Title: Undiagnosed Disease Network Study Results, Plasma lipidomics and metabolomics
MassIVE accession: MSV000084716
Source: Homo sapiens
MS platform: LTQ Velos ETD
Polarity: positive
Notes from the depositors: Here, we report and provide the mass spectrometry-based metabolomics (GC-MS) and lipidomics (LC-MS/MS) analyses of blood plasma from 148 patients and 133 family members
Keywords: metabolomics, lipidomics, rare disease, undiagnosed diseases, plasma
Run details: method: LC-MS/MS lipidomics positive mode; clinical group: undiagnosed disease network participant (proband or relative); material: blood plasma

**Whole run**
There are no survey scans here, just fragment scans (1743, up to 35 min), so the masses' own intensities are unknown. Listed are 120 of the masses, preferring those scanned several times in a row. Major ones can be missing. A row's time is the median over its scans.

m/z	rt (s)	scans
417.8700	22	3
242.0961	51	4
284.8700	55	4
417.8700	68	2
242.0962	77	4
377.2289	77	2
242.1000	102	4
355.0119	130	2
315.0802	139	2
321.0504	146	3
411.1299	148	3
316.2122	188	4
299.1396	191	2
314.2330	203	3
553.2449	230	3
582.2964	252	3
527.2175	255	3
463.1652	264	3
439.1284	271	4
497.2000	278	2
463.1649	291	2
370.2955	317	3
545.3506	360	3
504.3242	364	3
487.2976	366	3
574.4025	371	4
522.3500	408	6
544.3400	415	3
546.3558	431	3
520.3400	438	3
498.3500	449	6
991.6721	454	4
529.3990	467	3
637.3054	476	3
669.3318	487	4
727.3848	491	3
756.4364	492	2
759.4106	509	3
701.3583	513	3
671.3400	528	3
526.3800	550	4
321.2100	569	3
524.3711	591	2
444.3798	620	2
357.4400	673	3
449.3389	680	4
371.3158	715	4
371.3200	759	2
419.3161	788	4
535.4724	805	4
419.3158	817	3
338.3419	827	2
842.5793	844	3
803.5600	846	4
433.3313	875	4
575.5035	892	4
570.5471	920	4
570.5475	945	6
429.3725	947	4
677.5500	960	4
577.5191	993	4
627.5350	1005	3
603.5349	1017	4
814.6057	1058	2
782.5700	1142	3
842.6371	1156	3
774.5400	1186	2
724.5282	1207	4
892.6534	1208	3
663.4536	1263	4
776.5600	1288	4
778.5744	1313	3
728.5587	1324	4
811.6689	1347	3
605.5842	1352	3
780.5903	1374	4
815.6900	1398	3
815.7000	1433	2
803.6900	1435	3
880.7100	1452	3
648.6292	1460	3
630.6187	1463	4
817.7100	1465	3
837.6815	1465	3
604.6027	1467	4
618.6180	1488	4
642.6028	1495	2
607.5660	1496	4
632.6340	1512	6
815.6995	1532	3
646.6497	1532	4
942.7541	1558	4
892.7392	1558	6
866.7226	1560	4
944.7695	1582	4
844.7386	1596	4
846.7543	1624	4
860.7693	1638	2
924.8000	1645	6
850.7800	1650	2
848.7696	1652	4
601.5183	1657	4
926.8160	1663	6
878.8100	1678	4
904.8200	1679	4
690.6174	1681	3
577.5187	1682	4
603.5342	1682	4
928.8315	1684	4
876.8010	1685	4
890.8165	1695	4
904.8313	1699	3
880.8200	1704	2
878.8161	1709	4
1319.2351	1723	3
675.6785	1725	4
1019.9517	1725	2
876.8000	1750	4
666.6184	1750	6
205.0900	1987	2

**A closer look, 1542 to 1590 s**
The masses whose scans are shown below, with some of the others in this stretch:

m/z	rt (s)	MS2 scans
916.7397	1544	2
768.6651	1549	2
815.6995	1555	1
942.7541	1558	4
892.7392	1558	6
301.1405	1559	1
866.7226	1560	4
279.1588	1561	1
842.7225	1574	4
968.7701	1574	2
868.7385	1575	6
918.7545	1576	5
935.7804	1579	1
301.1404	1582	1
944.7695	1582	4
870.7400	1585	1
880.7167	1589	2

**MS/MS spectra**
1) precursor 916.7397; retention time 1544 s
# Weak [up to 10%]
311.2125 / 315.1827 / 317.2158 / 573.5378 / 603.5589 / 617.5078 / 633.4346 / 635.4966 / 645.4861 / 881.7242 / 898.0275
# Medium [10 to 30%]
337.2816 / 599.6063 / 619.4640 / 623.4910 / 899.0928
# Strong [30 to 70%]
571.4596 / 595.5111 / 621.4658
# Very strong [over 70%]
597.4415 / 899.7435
Tentative composition C59H98NO6+.

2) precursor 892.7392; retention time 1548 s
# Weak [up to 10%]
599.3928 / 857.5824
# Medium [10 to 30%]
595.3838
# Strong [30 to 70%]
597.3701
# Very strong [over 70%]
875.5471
Tentative composition C57H98NO6+. Some main peaks are unassigned, so the spectrum may be mixed.

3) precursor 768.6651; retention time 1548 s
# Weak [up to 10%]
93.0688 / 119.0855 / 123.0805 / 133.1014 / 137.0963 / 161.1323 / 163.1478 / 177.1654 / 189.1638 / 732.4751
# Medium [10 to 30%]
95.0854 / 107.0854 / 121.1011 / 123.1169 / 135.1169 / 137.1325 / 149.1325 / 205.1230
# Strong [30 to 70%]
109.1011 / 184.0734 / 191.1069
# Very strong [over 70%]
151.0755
Fragments with one fitting formula: 163.1478 C12H19+, 161.1323 C12H17+, 149.1325 C11H17+, 137.1325 C10H17+, 135.1169 C10H15+, 133.1014 C10H13+, 123.1169 C9H15+, 123.0805 C8H11O+, 121.1011 C9H13+, 119.0855 C9H11+, 109.1011 C8H13+, 107.0854 C8H11+, 95.0854 C7H11+.

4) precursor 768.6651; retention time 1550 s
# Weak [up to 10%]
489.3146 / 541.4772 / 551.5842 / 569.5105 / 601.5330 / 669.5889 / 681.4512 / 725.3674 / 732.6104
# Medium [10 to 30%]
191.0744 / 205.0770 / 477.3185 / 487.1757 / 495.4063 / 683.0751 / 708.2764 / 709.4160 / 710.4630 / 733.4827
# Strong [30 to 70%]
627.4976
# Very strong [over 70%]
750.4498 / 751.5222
Tentative composition C53H86NO2+. A better scan would help confirm this.

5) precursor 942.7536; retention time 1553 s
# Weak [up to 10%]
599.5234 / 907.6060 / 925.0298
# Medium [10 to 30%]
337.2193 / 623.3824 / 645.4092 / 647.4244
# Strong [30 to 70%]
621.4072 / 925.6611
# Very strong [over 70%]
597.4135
Tentative composition C61H100NO6+.

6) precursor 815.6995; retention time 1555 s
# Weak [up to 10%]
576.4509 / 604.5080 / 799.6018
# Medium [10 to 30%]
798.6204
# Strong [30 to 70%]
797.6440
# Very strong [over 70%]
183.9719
Tentative composition C47H96N2O6P+. A better scan would help confirm this. Some main peaks are unassigned, so the spectrum may be mixed.

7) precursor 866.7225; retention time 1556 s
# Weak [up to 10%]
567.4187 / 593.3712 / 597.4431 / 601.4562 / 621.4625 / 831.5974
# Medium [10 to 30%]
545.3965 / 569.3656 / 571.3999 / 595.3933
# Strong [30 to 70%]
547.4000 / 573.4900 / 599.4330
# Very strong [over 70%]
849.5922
Tentative composition C55H96NO6+.

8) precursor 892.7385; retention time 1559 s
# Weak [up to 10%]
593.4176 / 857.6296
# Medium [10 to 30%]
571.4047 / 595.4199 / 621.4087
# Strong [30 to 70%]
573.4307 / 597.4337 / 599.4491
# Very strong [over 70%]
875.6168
Tentative composition C57H98NO6+. Some main peaks are unassigned, so the spectrum may be mixed.

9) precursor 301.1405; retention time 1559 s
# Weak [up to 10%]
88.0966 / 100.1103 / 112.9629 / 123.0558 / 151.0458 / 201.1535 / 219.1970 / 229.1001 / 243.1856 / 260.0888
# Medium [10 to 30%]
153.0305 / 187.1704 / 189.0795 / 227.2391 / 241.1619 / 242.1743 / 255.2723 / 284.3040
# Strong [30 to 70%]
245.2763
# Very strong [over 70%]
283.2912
Tentative composition C16H22NaO4+. A better scan would help confirm this. Some main peaks are unassigned, so the spectrum may be mixed.

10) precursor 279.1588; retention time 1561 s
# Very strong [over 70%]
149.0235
Ion C16H23O4+, likely [M+H]+ of C16H22O4; structure open. Class: Benzene and substituted derivatives. A better scan would help confirm this.
Ranked candidates for C16H22O4 [M+H]+:
0.27 Diisobutyl phthalate, CC(C)COC(=O)c1ccccc1C(=O)OCC(C)C
0.06 Dibutyl phthalate, CCCCOC(=O)c1ccccc1C(=O)OCCCC
0.06 Octyl hydrogen phthalate, CCCCCCCCOC(=O)c1ccccc1C(=O)O
0.61 something else
Assigned peaks:
149.0235: C8H5O3+ (loss of C8H18O)

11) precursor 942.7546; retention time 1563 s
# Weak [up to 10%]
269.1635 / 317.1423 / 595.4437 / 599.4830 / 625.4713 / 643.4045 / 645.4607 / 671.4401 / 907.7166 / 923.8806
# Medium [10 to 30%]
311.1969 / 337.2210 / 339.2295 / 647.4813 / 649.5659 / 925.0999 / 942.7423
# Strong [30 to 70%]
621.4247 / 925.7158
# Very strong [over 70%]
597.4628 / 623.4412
Tentative composition C61H100NO6+.

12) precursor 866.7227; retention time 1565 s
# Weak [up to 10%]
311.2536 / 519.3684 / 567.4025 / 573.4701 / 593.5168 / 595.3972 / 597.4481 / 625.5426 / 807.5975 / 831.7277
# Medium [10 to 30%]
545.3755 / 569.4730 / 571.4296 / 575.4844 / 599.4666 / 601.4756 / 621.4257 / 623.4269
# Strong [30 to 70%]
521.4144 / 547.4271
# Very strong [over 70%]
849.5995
Tentative composition C55H96NO6+. Some main peaks are unassigned, so the spectrum may be mixed.

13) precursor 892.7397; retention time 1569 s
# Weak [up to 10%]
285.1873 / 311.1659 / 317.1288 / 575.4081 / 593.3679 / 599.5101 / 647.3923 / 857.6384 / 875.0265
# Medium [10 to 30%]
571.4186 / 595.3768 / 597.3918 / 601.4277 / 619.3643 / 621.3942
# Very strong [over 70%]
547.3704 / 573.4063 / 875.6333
Tentative composition C57H98NO6+. Some main peaks are unassigned, so the spectrum may be mixed.

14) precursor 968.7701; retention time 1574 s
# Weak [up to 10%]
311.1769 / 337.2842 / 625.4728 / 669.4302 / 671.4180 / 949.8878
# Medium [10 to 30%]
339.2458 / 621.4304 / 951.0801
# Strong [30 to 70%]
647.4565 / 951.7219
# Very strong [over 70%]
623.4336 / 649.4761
Tentative composition C63H102NO6+.

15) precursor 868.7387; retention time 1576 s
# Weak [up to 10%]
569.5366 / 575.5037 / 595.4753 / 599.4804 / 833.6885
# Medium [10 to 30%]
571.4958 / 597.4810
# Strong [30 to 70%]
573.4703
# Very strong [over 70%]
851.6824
Tentative composition C55H98NO6+. Some main peaks are unassigned, so the spectrum may be mixed.

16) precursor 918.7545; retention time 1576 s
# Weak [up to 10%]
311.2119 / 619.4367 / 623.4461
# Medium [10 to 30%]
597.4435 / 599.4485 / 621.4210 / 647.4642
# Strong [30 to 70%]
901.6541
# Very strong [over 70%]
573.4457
Tentative composition C59H100NO6+.

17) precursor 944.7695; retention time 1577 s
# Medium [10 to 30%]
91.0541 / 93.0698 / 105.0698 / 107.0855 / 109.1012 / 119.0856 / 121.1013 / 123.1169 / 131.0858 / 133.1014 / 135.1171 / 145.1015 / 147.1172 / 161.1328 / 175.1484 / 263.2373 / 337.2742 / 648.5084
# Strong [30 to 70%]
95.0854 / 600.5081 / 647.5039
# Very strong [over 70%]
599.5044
Level 3: TG 58:10 | C61H98O6 | [M+NH4]+.
Assigned peaks:
647.5039: C43H67O4+
599.5044: C39H67O4+
337.2742: C21H37O3+
263.2373: C18H31O+
175.1484: C13H19+
161.1328: C12H17+
147.1172: C11H15+
145.1015: C11H13+
135.1171: C10H15+
133.1014: C10H13+
131.0858: C10H11+
123.1169: C9H15+
121.1013: C9H13+
119.0856: C9H11+
109.1012: C8H13+
107.0855: C8H11+
105.0698: C8H9+
95.0854: C7H11+
93.0698: C7H9+
91.0541: C7H7+

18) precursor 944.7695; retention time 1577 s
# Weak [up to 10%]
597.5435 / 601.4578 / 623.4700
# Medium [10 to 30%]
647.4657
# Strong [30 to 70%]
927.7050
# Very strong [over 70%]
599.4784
Tentative composition C61H102NO6+. A better scan would help confirm this.

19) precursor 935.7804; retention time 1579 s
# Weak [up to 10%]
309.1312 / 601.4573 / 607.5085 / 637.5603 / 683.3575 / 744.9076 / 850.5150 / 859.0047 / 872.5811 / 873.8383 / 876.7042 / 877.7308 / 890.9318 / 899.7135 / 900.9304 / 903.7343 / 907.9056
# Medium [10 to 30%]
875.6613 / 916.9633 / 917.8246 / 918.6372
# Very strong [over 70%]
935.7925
Tentative composition C59H103N2O6+. Another ion of the same compound would help confirm this.

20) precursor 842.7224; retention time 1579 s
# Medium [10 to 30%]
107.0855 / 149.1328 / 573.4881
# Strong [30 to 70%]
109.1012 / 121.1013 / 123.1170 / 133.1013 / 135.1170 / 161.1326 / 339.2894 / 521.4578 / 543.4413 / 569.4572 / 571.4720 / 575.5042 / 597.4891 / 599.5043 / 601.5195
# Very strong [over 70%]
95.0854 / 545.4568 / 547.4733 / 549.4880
Level 3: TG 50:5 | C53H92O6 | [M+NH4]+. Sum composition; the individual chains are not resolved.
Assigned peaks:
601.5195: C39H69O4+
599.5043: C39H67O4+
597.4891: C39H65O4+
575.5042: C37H67O4+
573.4881: C37H65O4+
571.4720: C37H63O4+
569.4572: C37H61O4+
549.4880: C35H65O4+
547.4733: C35H63O4+
545.4568: C35H61O4+
543.4413: C35H59O4+
521.4578: C33H61O4+
339.2894: C21H39O3+
161.1326: C12H17+
149.1328: C11H17+
135.1170: C10H15+
133.1013: C10H13+
123.1170: C9H15+
121.1013: C9H13+
109.1012: C8H13+
107.0855: C8H11+
95.0854: C7H11+

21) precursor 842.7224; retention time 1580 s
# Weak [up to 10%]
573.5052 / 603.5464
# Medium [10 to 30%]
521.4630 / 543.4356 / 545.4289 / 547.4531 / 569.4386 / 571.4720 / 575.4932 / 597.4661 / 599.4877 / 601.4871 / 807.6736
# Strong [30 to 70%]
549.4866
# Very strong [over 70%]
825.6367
Tentative composition C53H96NO6+.

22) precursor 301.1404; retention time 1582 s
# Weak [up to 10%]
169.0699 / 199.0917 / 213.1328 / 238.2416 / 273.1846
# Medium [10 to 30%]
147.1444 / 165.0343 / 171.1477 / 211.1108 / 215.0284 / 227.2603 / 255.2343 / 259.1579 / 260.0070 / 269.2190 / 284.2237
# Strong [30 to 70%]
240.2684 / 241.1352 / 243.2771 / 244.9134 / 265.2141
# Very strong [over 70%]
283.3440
Tentative composition C16H22NaO4+. A better scan would help confirm this. Some main peaks are unassigned, so the spectrum may be mixed.

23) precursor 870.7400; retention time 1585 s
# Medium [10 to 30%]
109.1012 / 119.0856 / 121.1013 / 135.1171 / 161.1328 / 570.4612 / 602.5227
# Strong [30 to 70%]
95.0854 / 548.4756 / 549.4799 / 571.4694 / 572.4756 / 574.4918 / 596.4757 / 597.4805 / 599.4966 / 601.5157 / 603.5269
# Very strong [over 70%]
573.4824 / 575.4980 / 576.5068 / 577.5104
Fragments with one fitting formula: 161.1328 C12H17+, 135.1171 C10H15+, 121.1013 C9H13+, 119.0856 C9H11+, 109.1012 C8H13+, 95.0854 C7H11+.

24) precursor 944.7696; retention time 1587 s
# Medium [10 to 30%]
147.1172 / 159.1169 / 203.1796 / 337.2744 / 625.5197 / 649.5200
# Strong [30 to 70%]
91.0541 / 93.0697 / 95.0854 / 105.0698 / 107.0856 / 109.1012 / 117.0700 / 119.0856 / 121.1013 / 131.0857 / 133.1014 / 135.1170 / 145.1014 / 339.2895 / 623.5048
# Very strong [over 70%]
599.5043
[M+NH4]+ of TG 58:10, C61H98O6 (rule-based lipid annotation).
Assigned peaks:
649.5200: C43H69O4+
625.5197: C41H69O4+
623.5048: C41H67O4+
599.5043: C39H67O4+
339.2895: C21H39O3+
337.2744: C21H37O3+
203.1796: C15H23+
159.1169: C12H15+
147.1172: C11H15+
145.1014: C11H13+
135.1170: C10H15+
133.1014: C10H13+
131.0857: C10H11+
121.1013: C9H13+
119.0856: C9H11+
117.0700: C9H9+
109.1012: C8H13+
107.0856: C8H11+
105.0698: C8H9+
95.0854: C7H11+
93.0697: C7H9+
91.0541: C7H7+

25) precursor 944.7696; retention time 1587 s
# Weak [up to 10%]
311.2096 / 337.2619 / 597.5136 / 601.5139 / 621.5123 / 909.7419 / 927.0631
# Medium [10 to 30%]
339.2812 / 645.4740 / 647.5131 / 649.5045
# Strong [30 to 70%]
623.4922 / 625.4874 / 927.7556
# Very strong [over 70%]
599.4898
Tentative composition C61H102NO6+.
Assigned peaks:
649.5045: C42H67NO4+•
647.5131: C39H69NO6+•
645.4740: C42H63NO4+•
625.4874: C43H63NO2+•
623.4922: C40H65NO4+•
599.4898: C38H65NO4+•

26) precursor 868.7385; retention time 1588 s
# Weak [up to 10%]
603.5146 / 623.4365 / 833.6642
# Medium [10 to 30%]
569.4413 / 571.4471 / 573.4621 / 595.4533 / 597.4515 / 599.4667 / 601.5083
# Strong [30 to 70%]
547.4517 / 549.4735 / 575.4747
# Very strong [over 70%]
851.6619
Tentative composition C55H98NO6+. Some main peaks are unassigned, so the spectrum may be mixed.

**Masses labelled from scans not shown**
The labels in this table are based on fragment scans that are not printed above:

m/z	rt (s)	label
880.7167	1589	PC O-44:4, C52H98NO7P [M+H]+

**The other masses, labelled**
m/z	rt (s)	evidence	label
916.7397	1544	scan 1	tentatively C59H98NO6+
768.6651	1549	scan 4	tentatively C53H86NO2+
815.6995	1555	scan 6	tentatively C47H96N2O6P+ (the spectrum may be mixed)
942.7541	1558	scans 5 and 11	tentatively C61H100NO6+
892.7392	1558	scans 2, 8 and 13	tentatively C57H98NO6+ (the spectrum may be mixed)
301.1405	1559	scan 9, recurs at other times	tentatively C16H22NaO4+ (the spectrum may be mixed) (perhaps background, or a peak's tail)
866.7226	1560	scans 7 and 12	tentatively C55H96NO6+
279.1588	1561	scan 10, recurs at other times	probably C16H22O4 [M+H]+ (perhaps background, or a peak's tail)
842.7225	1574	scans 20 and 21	TG 50:5, C53H92O6 [M+NH4]+
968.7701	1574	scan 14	tentatively C63H102NO6+
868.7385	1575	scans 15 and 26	tentatively C55H98NO6+ (the spectrum may be mixed)
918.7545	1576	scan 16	tentatively C59H100NO6+
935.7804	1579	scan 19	tentatively C59H103N2O6+
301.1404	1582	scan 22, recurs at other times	tentatively C16H22NaO4+ (the spectrum may be mixed) (perhaps background, or a peak's tail)
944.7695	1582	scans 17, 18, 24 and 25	TG 58:10, C61H98O6 [M+NH4]+
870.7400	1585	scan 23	unknown